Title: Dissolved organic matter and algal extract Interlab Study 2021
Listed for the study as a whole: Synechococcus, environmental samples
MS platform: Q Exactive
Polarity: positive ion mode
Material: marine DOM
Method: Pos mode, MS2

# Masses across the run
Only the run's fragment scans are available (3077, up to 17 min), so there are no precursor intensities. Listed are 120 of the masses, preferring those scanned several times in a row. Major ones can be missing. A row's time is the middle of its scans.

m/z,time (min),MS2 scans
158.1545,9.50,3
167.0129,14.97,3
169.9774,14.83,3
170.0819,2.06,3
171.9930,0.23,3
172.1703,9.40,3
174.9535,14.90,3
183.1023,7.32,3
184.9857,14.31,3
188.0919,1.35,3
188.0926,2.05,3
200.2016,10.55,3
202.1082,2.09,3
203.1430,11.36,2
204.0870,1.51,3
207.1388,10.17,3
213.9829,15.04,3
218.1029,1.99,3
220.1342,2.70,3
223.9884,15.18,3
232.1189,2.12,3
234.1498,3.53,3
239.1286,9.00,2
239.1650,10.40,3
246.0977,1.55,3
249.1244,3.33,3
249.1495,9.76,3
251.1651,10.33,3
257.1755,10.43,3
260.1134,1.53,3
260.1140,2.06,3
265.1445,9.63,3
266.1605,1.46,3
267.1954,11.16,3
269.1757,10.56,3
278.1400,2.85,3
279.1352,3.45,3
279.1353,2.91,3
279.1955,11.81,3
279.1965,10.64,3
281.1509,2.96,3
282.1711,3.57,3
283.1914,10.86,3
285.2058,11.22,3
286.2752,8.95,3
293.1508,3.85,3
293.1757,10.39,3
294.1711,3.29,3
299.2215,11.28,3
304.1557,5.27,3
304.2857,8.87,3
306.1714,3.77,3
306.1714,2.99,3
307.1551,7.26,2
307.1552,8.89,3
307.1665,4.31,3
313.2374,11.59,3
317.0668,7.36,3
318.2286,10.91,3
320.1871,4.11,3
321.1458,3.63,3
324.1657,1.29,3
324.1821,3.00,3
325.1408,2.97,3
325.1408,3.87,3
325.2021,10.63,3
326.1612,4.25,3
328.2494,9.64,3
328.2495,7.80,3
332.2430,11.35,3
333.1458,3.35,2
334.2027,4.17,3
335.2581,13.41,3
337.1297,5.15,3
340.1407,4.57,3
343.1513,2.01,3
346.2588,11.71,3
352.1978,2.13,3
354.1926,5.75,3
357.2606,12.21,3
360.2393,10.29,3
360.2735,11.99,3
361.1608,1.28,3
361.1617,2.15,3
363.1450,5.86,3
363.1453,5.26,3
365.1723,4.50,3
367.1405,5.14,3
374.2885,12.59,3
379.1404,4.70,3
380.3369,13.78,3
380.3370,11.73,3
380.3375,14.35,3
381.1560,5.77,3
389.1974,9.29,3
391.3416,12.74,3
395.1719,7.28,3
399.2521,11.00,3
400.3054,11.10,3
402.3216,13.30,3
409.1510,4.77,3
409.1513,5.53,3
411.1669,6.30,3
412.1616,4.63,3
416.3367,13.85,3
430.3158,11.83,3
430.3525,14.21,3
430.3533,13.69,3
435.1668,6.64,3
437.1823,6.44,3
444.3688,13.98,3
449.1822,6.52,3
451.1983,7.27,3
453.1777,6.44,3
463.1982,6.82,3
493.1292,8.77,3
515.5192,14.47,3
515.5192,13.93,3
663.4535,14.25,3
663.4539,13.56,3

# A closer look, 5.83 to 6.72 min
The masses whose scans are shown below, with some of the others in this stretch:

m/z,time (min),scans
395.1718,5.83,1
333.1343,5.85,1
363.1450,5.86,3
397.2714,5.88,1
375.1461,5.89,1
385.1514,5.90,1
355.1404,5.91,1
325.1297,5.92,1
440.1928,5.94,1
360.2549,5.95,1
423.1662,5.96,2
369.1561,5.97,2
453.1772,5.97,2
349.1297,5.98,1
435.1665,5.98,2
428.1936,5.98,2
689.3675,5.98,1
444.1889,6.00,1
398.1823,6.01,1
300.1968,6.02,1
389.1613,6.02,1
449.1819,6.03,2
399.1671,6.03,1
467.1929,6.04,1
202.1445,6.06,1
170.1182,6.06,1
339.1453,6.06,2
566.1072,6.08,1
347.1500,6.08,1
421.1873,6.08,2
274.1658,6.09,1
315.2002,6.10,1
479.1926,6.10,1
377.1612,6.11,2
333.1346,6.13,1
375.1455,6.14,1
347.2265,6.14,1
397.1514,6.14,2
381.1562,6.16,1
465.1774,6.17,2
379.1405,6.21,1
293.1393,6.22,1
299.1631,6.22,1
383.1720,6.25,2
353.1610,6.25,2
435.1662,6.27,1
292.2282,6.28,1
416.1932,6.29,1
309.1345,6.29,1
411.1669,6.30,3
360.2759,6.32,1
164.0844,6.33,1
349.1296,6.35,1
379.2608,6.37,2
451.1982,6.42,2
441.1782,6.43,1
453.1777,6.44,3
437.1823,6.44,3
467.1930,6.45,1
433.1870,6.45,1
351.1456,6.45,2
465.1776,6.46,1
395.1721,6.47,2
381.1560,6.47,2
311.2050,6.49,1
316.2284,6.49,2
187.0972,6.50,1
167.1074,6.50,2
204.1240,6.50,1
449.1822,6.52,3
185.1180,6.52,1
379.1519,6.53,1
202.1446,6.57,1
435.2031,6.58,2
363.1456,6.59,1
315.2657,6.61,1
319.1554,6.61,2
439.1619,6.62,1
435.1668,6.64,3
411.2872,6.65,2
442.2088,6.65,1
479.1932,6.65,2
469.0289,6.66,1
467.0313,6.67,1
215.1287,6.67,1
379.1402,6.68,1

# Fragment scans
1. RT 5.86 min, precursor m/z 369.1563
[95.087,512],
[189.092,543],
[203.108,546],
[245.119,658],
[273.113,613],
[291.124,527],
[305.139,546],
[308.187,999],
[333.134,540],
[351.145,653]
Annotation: Best ion formula, uncertain: C18H25O8+. Another ion of the same compound would help confirm this. Estimated probability 0.89.
Peak formulas, by exact mass:
  351.145 = C18H23O7+ loss of H2O
  291.124 = C16H19O5+ loss of C2H6O3
  245.119 = C15H17O3+
  203.108 = C13H15O2+
  189.092 = C12H13O2+
  95.087 = C7H11+

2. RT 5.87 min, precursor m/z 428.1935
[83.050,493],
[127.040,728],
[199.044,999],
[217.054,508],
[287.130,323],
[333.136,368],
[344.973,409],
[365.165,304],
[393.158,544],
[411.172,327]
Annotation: Composition C20H30NO9+; not identified further. Estimated probability 1.00.
Peak formulas, by exact mass:
  393.158 = C20H25O8+ loss of H2O + NH3
  333.136 = C18H21O6+
  287.130 = C17H19O4+
  127.040 = C6H7O3+
  83.050 = C5H7O+

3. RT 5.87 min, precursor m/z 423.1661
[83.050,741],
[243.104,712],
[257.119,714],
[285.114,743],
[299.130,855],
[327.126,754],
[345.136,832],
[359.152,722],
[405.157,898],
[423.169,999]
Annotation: Composition C21H27O9+; not identified further. Estimated probability 1.00.
Peak formulas, by exact mass:
  423.169 = C21H27O9+ (precursor)
  405.157 = C21H25O8+ loss of H2O
  359.152 = C20H23O6+ loss of CH2O2 + H2O
  345.136 = C19H21O6+ loss of C2H6O3
  327.126 = C19H19O5+
  299.130 = C18H19O4+
  285.114 = C17H17O4+
  257.119 = C16H17O3+
  243.104 = C15H15O3+
  83.050 = C5H7O+

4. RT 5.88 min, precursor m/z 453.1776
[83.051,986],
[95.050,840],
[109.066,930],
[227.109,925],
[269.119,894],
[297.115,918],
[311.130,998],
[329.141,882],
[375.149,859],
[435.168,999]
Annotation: Ion C22H29O10+, likely [M+H]+ of C22H28O10; structure open. Estimated probability 0.94.
Peak formulas, by exact mass:
  435.168 = C22H27O9+ loss of H2O
  375.149 = C20H23O7+ loss of C2H6O3
  329.141 = C19H21O5+
  311.130 = C19H19O4+
  269.119 = C17H17O3+
  227.109 = C15H15O2+
  109.066 = C7H9O+
  95.050 = C6H7O+
  83.051 = C5H7O+

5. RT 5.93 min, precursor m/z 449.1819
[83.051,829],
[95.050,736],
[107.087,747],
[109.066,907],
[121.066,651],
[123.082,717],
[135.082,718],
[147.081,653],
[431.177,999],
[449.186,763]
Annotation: Ion C23H29O9+, likely [M+H]+ of C23H28O9; structure open. Estimated probability 0.83.
Peak formulas, by exact mass:
  449.186 = C23H29O9+ (precursor)
  147.081 = C10H11O+
  121.066 = C8H9O+
  109.066 = C7H9O+
  107.087 = C8H11+
  95.050 = C6H7O+
  83.051 = C5H7O+

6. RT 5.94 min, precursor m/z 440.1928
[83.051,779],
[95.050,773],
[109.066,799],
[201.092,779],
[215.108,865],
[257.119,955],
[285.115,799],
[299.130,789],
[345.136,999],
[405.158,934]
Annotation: Ion C21H30NO9+, likely [M+NH4]+ of C21H26O9; structure open. Estimated probability 0.97.
Peak formulas, by exact mass:
  405.158 = C21H25O8+ loss of H2O + NH3
  345.136 = C19H21O6+
  299.130 = C18H19O4+
  257.119 = C16H17O3+
  215.108 = C14H15O2+
  201.092 = C13H13O2+
  109.066 = C7H9O+
  95.050 = C6H7O+
  83.051 = C5H7O+

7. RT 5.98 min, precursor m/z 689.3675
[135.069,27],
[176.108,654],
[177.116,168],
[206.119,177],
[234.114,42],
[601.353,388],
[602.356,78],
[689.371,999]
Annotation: Formula candidates: C36H53N2O11+, score 0.08.

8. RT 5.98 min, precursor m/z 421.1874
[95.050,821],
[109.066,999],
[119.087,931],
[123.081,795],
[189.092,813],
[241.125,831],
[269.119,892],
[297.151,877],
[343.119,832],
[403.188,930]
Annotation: Best ion formula, uncertain: C22H29O8+. Estimated probability 0.80.
Peak formulas, by exact mass:
  343.119 = C19H19O6+
  297.151 = C19H21O3+
  269.119 = C17H17O3+
  241.125 = C16H17O2+
  189.092 = C12H13O2+
  119.087 = C9H11+
  109.066 = C7H9O+
  95.050 = C6H7O+

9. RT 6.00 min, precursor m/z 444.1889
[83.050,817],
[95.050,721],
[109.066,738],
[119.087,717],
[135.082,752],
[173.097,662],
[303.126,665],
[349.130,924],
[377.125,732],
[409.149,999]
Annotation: Composition C20H30NO10+; not identified further. Estimated probability 0.99.
Peak formulas, by exact mass:
  377.125 = C19H21O8+
  349.130 = C18H21O7+
  303.126 = C17H19O5+
  173.097 = C12H13O+
  119.087 = C9H11+
  109.066 = C7H9O+
  95.050 = C6H7O+
  83.050 = C5H7O+

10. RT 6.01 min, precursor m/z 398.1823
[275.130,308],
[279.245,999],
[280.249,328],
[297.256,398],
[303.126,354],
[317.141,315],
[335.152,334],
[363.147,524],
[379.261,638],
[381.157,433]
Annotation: Ion C19H28NO8+, likely [M+NH4]+ of C19H24O8; structure open. Estimated probability 0.98.
Peak formulas, by exact mass:
  381.157 = C19H25O8+ loss of NH3
  363.147 = C19H23O7+ loss of H2O + NH3
  335.152 = C18H23O6+ loss of CH5NO2
  317.141 = C18H21O5+
  303.126 = C17H19O5+
  275.130 = C16H19O4+

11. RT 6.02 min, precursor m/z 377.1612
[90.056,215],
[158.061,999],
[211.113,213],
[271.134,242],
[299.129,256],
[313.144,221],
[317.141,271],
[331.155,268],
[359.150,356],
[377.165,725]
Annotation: Precursor loses C2H4O2 to 317.141. Fragments with one fitting formula: 90.056 C3H8NO2+.

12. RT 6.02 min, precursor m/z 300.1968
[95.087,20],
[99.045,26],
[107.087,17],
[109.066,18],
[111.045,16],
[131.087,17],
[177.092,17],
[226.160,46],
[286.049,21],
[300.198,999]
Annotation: Composition C19H26NO2+; not identified further. Estimated probability 1.00.
Peak formulas, by exact mass:
  300.198 = C19H26NO2+ (precursor)
  226.160 = C16H20N+ loss of C3H6O2
  177.092 = C11H13O2+
  131.087 = C10H11+
  111.045 = C6H7O2+
  109.066 = C7H9O+
  107.087 = C8H11+
  99.045 = C5H7O2+
  95.087 = C7H11+

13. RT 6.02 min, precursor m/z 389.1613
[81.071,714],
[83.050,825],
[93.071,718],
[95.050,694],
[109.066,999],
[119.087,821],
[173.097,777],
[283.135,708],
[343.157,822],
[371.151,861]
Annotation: Composition C21H25O7+; not identified further. Estimated probability 0.99.
Peak formulas, by exact mass:
  371.151 = C21H23O6+ loss of H2O
  343.157 = C20H23O5+ loss of CH2O2
  283.135 = C18H19O3+
  173.097 = C12H13O+
  119.087 = C9H11+
  109.066 = C7H9O+
  95.050 = C6H7O+
  93.071 = C7H9+
  83.050 = C5H7O+
  81.071 = C6H9+

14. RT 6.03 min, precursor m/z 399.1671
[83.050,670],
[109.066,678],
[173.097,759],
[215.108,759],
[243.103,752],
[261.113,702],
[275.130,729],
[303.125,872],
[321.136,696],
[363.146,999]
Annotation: Composition C19H27O9+; not identified further. Estimated probability 1.00.
Peak formulas, by exact mass:
  363.146 = C19H23O7+ loss of 2 H2O
  321.136 = C17H21O6+ loss of C2H6O3
  303.125 = C17H19O5+
  275.130 = C16H19O4+
  261.113 = C15H17O4+
  215.108 = C14H15O2+
  173.097 = C12H13O+
  109.066 = C7H9O+
  83.050 = C5H7O+

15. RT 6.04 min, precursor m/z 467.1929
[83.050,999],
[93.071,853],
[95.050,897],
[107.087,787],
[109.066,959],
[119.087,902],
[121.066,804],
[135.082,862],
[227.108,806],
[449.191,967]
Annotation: Composition C23H31O10+; not identified further. Estimated probability 0.99.
Peak formulas, by exact mass:
  227.108 = C15H15O2+
  121.066 = C8H9O+
  119.087 = C9H11+
  109.066 = C7H9O+
  107.087 = C8H11+
  95.050 = C6H7O+
  93.071 = C7H9+
  83.050 = C5H7O+

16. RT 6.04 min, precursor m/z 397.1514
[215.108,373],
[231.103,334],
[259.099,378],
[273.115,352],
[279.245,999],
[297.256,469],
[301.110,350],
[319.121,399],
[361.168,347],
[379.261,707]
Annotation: Ion C19H25O9+, likely [M+H]+ of C19H24O9; structure open. Estimated probability 0.91.
Peak formulas, by exact mass:
  319.121 = C17H19O6+ loss of C2H6O3
  301.110 = C17H17O5+
  273.115 = C16H17O4+
  259.099 = C15H15O4+
  231.103 = C14H15O3+
  215.108 = C14H15O2+

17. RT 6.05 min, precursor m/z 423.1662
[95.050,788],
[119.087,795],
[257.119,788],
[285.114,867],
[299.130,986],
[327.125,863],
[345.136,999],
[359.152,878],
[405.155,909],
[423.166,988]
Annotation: Composition C21H27O9+; not identified further. Estimated probability 1.00.
Peak formulas, by exact mass:
  423.166 = C21H27O9+ (precursor)
  359.152 = C20H23O6+ loss of CH2O2 + H2O
  345.136 = C19H21O6+ loss of C2H6O3
  327.125 = C19H19O5+
  299.130 = C18H19O4+
  285.114 = C17H17O4+
  257.119 = C16H17O3+
  119.087 = C9H11+
  95.050 = C6H7O+

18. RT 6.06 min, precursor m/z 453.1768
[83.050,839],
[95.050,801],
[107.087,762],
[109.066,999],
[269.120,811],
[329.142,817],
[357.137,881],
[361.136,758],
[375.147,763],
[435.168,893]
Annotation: Ion C22H29O10+, likely [M+H]+ of C22H28O10; structure open. Estimated probability 0.95.
Peak formulas, by exact mass:
  435.168 = C22H27O9+ loss of H2O
  375.147 = C20H23O7+ loss of C2H6O3
  357.137 = C20H21O6+
  329.142 = C19H21O5+
  269.120 = C17H17O3+
  109.066 = C7H9O+
  107.087 = C8H11+
  95.050 = C6H7O+
  83.050 = C5H7O+

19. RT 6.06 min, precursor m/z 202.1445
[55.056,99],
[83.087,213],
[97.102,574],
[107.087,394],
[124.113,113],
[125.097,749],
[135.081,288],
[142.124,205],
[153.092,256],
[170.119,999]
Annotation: Ion C10H20NO3+, likely [M+H]+ of C10H19NO3; structure open. Estimated probability 0.99. Class: Fatty Acyls.
Peak formulas, by exact mass:
  170.119 = C9H16NO2+ loss of CH4O
  153.092 = C9H13O2+
  142.124 = C8H16NO+ loss of C2H4O2
  125.097 = C8H13O+ loss of C2H7NO2
  124.113 = C8H14N+ loss of C2H6O3
  107.087 = C8H11+
  97.102 = C7H13+
  83.087 = C6H11+
  55.056 = C4H7+
Structure candidates for C10H19NO3 [M+H]+, most likely first:
  methyl 9-amino-9-oxononanoate, COC(=O)CCCCCCCC(N)=O (0.42)
  10-amino-10-oxodecanoic acid, NC(=O)CCCCCCCCC(=O)O (0.03)
  8-amino-3,6-dimethyl-8-oxooctanoic acid, CC(CCC(C)CC(=O)O)CC(N)=O (0.03)
  none of these (0.52)

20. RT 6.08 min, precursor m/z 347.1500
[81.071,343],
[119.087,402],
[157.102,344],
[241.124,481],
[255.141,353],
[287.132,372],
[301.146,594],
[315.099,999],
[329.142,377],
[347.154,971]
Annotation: Ion C19H23O6+, likely [M+H]+ of C19H22O6; structure open. Estimated probability 0.96.
Peak formulas, by exact mass:
  347.154 = C19H23O6+ (precursor)
  329.142 = C19H21O5+ loss of H2O
  301.146 = C18H21O4+ loss of CH2O2
  287.132 = C17H19O4+ loss of C2H4O2
  255.141 = C17H19O2+ loss of C2H4O4
  241.124 = C16H17O2+
  157.102 = C12H13+
  119.087 = C9H11+
  81.071 = C6H9+

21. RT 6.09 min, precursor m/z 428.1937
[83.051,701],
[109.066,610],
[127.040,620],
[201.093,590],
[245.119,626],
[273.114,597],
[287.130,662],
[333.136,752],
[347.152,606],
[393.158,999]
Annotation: Best ion formula, uncertain: C20H30NO9+. Estimated probability 0.57.
Peak formulas, by exact mass:
  393.158 = C20H25O8+ loss of H2O + NH3
  347.152 = C19H23O6+
  333.136 = C18H21O6+
  287.130 = C17H19O4+
  245.119 = C15H17O3+
  201.093 = C13H13O2+
  127.040 = C6H7O3+
  109.066 = C7H9O+
  83.051 = C5H7O+

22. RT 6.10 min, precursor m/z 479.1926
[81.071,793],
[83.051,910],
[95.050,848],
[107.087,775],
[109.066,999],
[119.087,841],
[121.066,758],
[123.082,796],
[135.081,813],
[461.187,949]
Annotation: Ion C24H31O10+, likely [M+H]+ of C24H30O10; structure open. Estimated probability 0.90.
Peak formulas, by exact mass:
  461.187 = C24H29O9+ loss of H2O
  121.066 = C8H9O+
  119.087 = C9H11+
  109.066 = C7H9O+
  107.087 = C8H11+
  95.050 = C6H7O+
  83.051 = C5H7O+
  81.071 = C6H9+

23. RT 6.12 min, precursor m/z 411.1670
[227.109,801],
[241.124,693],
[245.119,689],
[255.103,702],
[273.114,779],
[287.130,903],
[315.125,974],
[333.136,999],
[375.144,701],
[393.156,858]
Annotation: Ion C20H27O9+, likely [M+H]+ of C20H26O9; structure open. Estimated probability 0.95.
Peak formulas, by exact mass:
  393.156 = C20H25O8+ loss of H2O
  333.136 = C18H21O6+ loss of C2H6O3
  315.125 = C18H19O5+
  287.130 = C17H19O4+
  273.114 = C16H17O4+
  245.119 = C15H17O3+
  241.124 = C16H17O2+
  227.109 = C15H15O2+

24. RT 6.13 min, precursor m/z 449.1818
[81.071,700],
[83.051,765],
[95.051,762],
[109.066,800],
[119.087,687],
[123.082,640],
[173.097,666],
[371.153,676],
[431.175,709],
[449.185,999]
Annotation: Ion C23H29O9+, likely [M+H]+ of C23H28O9; structure open. Estimated probability 0.83.
Peak formulas, by exact mass:
  449.185 = C23H29O9+ (precursor)
  431.175 = C23H27O8+ loss of H2O
  371.153 = C21H23O6+ loss of C2H6O3
  173.097 = C12H13O+
  119.087 = C9H11+
  109.066 = C7H9O+
  95.051 = C6H7O+
  83.051 = C5H7O+
  81.071 = C6H9+

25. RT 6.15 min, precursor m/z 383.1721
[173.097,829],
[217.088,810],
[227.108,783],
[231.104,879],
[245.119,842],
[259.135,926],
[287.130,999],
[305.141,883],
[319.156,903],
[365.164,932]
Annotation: Ion C19H27O8+, likely [M+H]+ of C19H26O8; structure open. Estimated probability 0.94.
Peak formulas, by exact mass:
  365.164 = C19H25O7+ loss of H2O
  319.156 = C18H23O5+ loss of CH2O2 + H2O
  305.141 = C17H21O5+ loss of C2H6O3
  287.130 = C17H19O4+
  259.135 = C16H19O3+
  245.119 = C15H17O3+
  231.104 = C14H15O3+
  217.088 = C13H13O3+
  173.097 = C12H13O+

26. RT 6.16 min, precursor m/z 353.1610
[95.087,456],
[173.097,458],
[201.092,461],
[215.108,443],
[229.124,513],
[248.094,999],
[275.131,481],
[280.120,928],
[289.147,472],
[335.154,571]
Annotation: Ion C18H25O7+, likely [M+H]+ of C18H24O7; structure open. Estimated probability 0.86.
Peak formulas, by exact mass:
  289.147 = C17H21O4+ loss of CH2O2 + H2O
  275.131 = C16H19O4+ loss of C2H6O3
  229.124 = C15H17O2+
  215.108 = C14H15O2+
  201.092 = C13H13O2+
  173.097 = C12H13O+
  95.087 = C7H11+

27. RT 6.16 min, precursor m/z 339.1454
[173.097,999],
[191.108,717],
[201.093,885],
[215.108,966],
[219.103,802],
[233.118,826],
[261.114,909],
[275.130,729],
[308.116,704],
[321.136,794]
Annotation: Composition C17H23O7+; not identified further. Estimated probability 1.00.
Peak formulas, by exact mass:
  321.136 = C17H21O6+ loss of H2O
  275.130 = C16H19O4+ loss of CH2O2 + H2O
  261.114 = C15H17O4+ loss of C2H6O3
  233.118 = C14H17O3+
  219.103 = C13H15O3+
  215.108 = C14H15O2+
  201.093 = C13H13O2+
  191.108 = C12H15O2+
  173.097 = C12H13O+

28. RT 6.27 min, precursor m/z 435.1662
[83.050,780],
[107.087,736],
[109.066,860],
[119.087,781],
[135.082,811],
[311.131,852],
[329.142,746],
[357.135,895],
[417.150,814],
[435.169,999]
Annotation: Ion C22H27O9+, likely [M+H]+ of C22H26O9; structure open. Estimated probability 0.92.
Peak formulas, by exact mass:
  435.169 = C22H27O9+ (precursor)
  357.135 = C20H21O6+ loss of C2H6O3
  329.142 = C19H21O5+
  311.131 = C19H19O4+
  119.087 = C9H11+
  109.066 = C7H9O+
  107.087 = C8H11+
  83.050 = C5H7O+

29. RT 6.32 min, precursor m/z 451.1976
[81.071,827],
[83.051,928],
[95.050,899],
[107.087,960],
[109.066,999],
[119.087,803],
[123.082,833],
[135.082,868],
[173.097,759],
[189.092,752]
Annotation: Composition C23H31O9+; not identified further. Estimated probability 1.00.
Peak formulas, by exact mass:
  189.092 = C12H13O2+
  173.097 = C12H13O+
  119.087 = C9H11+
  109.066 = C7H9O+
  107.087 = C8H11+
  95.050 = C6H7O+
  83.051 = C5H7O+
  81.071 = C6H9+

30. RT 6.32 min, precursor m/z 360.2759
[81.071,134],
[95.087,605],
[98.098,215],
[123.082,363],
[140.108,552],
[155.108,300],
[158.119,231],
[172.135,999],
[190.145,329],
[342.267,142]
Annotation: Ion C19H38NO5+, likely [M+H]+ of C19H37NO5; structure open. Estimated probability 0.98.
Peak formulas, by exact mass:
  342.267 = C19H36NO4+ loss of H2O
  190.145 = C9H20NO3+
  172.135 = C9H18NO2+
  158.119 = C8H16NO2+
  155.108 = C9H15O2+
  140.108 = C8H14NO+
  98.098 = C6H12N+
  95.087 = C7H11+
  81.071 = C6H9+

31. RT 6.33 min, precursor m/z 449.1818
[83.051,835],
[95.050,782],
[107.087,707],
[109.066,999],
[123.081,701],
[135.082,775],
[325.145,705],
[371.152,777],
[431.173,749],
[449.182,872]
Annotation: Ion C23H29O9+, likely [M+H]+ of C23H28O9; structure open. Estimated probability 0.83.
Peak formulas, by exact mass:
  449.182 = C23H29O9+ (precursor)
  431.173 = C23H27O8+ loss of H2O
  371.152 = C21H23O6+ loss of C2H6O3
  325.145 = C20H21O4+
  109.066 = C7H9O+
  107.087 = C8H11+
  95.050 = C6H7O+
  83.051 = C5H7O+

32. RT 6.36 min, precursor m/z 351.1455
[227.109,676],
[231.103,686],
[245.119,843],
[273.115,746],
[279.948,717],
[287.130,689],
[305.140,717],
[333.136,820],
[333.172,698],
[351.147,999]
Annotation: Composition C18H23O7+; not identified further. Estimated probability 1.00.
Peak formulas, by exact mass:
  351.147 = C18H23O7+ (precursor)
  333.136 = C18H21O6+ loss of H2O
  305.140 = C17H21O5+ loss of CH2O2
  287.130 = C17H19O4+ loss of CH2O2 + H2O
  273.115 = C16H17O4+ loss of C2H6O3
  245.119 = C15H17O3+
  231.103 = C14H15O3+
  227.109 = C15H15O2+

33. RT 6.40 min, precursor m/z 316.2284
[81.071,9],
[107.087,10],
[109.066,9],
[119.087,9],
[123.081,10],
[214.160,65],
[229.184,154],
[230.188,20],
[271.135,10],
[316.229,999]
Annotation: Composition C20H30NO2+; not identified further. Estimated probability 0.91.
Peak formulas, by exact mass:
  316.229 = C20H30NO2+ (precursor)
  229.184 = C16H23N+•
  214.160 = C15H20N+
  119.087 = C9H11+
  109.066 = C7H9O+
  107.087 = C8H11+
  81.071 = C6H9+

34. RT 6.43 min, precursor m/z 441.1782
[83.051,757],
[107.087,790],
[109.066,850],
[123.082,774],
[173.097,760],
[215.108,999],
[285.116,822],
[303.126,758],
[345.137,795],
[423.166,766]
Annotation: Ion C21H29O10+, likely [M+H]+ of C21H28O10; structure open. Estimated probability 0.88.
Peak formulas, by exact mass:
  345.137 = C19H21O6+
  303.126 = C17H19O5+
  215.108 = C14H15O2+
  173.097 = C12H13O+
  109.066 = C7H9O+
  107.087 = C8H11+
  83.051 = C5H7O+

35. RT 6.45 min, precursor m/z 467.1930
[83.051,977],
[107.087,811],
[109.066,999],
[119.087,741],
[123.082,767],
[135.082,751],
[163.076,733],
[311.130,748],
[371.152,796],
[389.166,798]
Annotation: Composition C23H31O10+; not identified further. Estimated probability 0.99.
Peak formulas, by exact mass:
  371.152 = C21H23O6+
  163.076 = C10H11O2+
  119.087 = C9H11+
  109.066 = C7H9O+
  107.087 = C8H11+
  83.051 = C5H7O+

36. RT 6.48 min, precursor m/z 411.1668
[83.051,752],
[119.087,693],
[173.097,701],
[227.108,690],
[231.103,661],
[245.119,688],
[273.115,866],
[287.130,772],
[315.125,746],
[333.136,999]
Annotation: Ion C20H27O9+, likely [M+H]+ of C20H26O9; structure open. Estimated probability 0.94.
Peak formulas, by exact mass:
  333.136 = C18H21O6+ loss of C2H6O3
  315.125 = C18H19O5+
  287.130 = C17H19O4+
  273.115 = C16H17O4+
  245.119 = C15H17O3+
  231.103 = C14H15O3+
  227.108 = C15H15O2+
  173.097 = C12H13O+
  119.087 = C9H11+
  83.051 = C5H7O+

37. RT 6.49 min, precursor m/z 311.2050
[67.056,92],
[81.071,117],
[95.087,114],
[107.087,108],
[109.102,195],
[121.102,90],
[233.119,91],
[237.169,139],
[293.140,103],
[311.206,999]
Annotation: Formula candidates: C18H31O2S+, score 0.74. If C18H31O2S+: peaks explained: 237.169 C15H25S+, 109.102 C8H13+, 107.087 C8H11+, 95.087 C7H11+, 81.071 C6H9+, 67.056 C5H7+.

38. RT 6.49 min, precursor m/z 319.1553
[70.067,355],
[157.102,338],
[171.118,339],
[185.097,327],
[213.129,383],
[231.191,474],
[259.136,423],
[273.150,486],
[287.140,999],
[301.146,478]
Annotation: Precursor loses H2O to 301.146, CH2O2 to 273.150, C2H4O2 to 259.136, C6H10O5 to 157.102. Fragments with one fitting formula: 171.118 C13H15+, 157.102 C12H13+, 70.067 C4H8N+. Possible markers: 70.067 (proline immonium).

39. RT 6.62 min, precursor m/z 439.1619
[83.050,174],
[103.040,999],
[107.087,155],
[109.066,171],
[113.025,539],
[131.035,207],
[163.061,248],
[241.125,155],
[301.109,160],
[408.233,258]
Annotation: Best ion formula, uncertain: C21H27O10+. Estimated probability 0.61.
Peak formulas, by exact mass:
  301.109 = C17H17O5+
  241.125 = C16H17O2+
  163.061 = C6H11O5+
  131.035 = C5H7O4+
  113.025 = C5H5O3+
  109.066 = C7H9O+
  107.087 = C8H11+
  103.040 = C4H7O3+
  83.050 = C5H7O+

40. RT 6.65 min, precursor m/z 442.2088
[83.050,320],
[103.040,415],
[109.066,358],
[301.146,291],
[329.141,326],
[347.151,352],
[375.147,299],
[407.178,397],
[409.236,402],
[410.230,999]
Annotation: Best ion formula, uncertain: C21H32NO9+. Estimated probability 0.54.
Peak formulas, by exact mass:
  375.147 = C20H23O7+
  347.151 = C19H23O6+
  329.141 = C19H21O5+
  301.146 = C18H21O4+
  109.066 = C7H9O+
  103.040 = C4H7O3+
  83.050 = C5H7O+

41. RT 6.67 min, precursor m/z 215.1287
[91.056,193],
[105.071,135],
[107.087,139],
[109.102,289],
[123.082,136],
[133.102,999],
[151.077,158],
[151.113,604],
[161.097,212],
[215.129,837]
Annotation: Tentatively the lipid FA 11:2;O2 (C11H18O4, [M+H]+). Estimated probability 0.60.
Peak formulas, by exact mass:
  215.129 = C11H19O4+ (precursor)
  161.097 = C11H13O+ loss of 3 H2O
  151.113 = C10H15O+ loss of CH2O2 + H2O
  151.077 = C9H11O2+
  109.102 = C8H13+
  107.087 = C8H11+
  105.071 = C8H9+
  91.056 = C7H7+

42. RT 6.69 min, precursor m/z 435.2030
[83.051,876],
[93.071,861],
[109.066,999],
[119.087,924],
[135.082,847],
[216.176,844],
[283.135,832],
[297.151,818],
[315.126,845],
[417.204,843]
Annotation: Ion C23H31O8+, likely [M+H]+ of C23H30O8; structure open. Estimated probability 0.71.
Peak formulas, by exact mass:
  315.126 = C18H19O5+
  297.151 = C19H21O3+
  283.135 = C18H19O3+
  119.087 = C9H11+
  109.066 = C7H9O+
  93.071 = C7H9+
  83.051 = C5H7O+

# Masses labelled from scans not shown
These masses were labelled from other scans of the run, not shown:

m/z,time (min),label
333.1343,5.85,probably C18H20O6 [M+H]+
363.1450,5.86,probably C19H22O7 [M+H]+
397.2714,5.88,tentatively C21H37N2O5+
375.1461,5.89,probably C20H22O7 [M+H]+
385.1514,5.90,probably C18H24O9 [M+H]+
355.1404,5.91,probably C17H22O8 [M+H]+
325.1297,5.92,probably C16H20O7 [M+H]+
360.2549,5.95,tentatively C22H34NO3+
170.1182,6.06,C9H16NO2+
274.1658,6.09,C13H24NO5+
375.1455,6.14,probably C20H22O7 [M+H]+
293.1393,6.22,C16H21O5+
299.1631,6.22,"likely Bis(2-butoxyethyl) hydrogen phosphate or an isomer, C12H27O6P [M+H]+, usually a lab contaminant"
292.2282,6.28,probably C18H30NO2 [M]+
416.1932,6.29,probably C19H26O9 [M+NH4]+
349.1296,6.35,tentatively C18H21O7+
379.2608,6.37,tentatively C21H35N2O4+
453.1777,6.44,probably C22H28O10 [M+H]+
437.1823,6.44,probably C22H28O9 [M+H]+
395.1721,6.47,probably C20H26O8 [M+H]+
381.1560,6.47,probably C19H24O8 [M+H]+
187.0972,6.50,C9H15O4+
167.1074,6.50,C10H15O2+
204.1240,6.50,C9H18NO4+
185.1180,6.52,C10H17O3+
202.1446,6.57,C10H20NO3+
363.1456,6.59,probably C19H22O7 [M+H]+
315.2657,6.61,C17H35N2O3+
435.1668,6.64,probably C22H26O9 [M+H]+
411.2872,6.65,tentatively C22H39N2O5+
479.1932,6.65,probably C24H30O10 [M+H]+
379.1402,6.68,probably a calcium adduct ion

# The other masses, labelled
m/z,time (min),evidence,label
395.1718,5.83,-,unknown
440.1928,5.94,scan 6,probably C21H26O9 [M+NH4]+
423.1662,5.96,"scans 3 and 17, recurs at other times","C21H27O9+ (perhaps background, or a peak's tail)"
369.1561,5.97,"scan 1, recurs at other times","tentatively C18H25O8+ (perhaps background, or a peak's tail)"
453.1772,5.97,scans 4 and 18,probably C22H28O10 [M+H]+
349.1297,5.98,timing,probably [M+H-2H2O]+ of the molecule that gives 385.1514 (C18H24O9)
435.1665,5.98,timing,probably [M+H-H2O]+ of the molecule that gives 453.1772 (C22H28O10)
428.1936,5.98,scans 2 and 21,C20H30NO9+
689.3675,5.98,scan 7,unknown
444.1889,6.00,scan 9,C20H30NO10+
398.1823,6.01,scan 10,probably C19H24O8 [M+NH4]+
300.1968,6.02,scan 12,C19H26NO2+
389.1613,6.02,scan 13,C21H25O7+
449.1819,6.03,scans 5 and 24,probably C23H28O9 [M+H]+
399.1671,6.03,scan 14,C19H27O9+
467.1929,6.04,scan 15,C23H31O10+
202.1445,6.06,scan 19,probably C10H19NO3 [M+H]+
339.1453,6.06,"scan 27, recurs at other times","C17H23O7+ (perhaps background, or a peak's tail)"
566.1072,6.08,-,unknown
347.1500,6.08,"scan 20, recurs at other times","probably C19H22O6 [M+H]+ (perhaps background, or a peak's tail)"
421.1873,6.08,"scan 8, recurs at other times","tentatively C22H29O8+ (perhaps background, or a peak's tail)"
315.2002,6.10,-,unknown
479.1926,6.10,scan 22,probably C24H30O10 [M+H]+
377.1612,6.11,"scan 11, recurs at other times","unknown (perhaps background, or a peak's tail)"
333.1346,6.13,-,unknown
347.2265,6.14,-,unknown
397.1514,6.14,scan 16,probably C19H24O9 [M+H]+
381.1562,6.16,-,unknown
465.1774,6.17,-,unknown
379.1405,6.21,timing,probably [M+H-H2O]+ of the molecule that gives 397.1514 (C19H24O9)
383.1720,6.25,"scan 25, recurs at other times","probably C19H26O8 [M+H]+ (perhaps background, or a peak's tail)"
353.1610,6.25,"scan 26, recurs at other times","probably C18H24O7 [M+H]+ (perhaps background, or a peak's tail)"
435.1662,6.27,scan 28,probably C22H26O9 [M+H]+
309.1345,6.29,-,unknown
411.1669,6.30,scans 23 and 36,probably C20H26O9 [M+H]+
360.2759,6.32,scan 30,probably C19H37NO5 [M+H]+
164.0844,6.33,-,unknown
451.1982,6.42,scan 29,C23H31O9+
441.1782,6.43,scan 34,probably C21H28O10 [M+H]+
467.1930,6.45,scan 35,C23H31O10+
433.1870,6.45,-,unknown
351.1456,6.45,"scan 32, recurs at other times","C18H23O7+ (perhaps background, or a peak's tail)"
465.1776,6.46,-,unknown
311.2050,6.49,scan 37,unknown
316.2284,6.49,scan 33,C20H30NO2+
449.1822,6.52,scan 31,probably C23H28O9 [M+H]+
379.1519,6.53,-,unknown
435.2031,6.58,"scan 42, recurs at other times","probably C23H30O8 [M+H]+ (perhaps background, or a peak's tail)"
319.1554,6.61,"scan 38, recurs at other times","unknown (perhaps background, or a peak's tail)"
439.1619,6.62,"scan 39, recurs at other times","tentatively C21H27O10+ (perhaps background, or a peak's tail)"
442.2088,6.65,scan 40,tentatively C21H32NO9+
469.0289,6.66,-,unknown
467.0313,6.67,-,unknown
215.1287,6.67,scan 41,"tentatively FA 11:2;O2, C11H18O4 [M+H]+"

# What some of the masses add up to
- At 5.90 min, 2 masses probably come from one molecule, C18H24O9: 385.1514 [M+H]+ and 349.1297 [M+H-2H2O]+.
- At 5.97 min, 2 masses probably come from one molecule, C22H28O10: 453.1772 [M+H]+ and 435.1665 [M+H-H2O]+.
- At 6.14 min, 2 masses probably come from one molecule, C19H24O9: 397.1514 [M+H]+ and 379.1405 [M+H-H2O]+.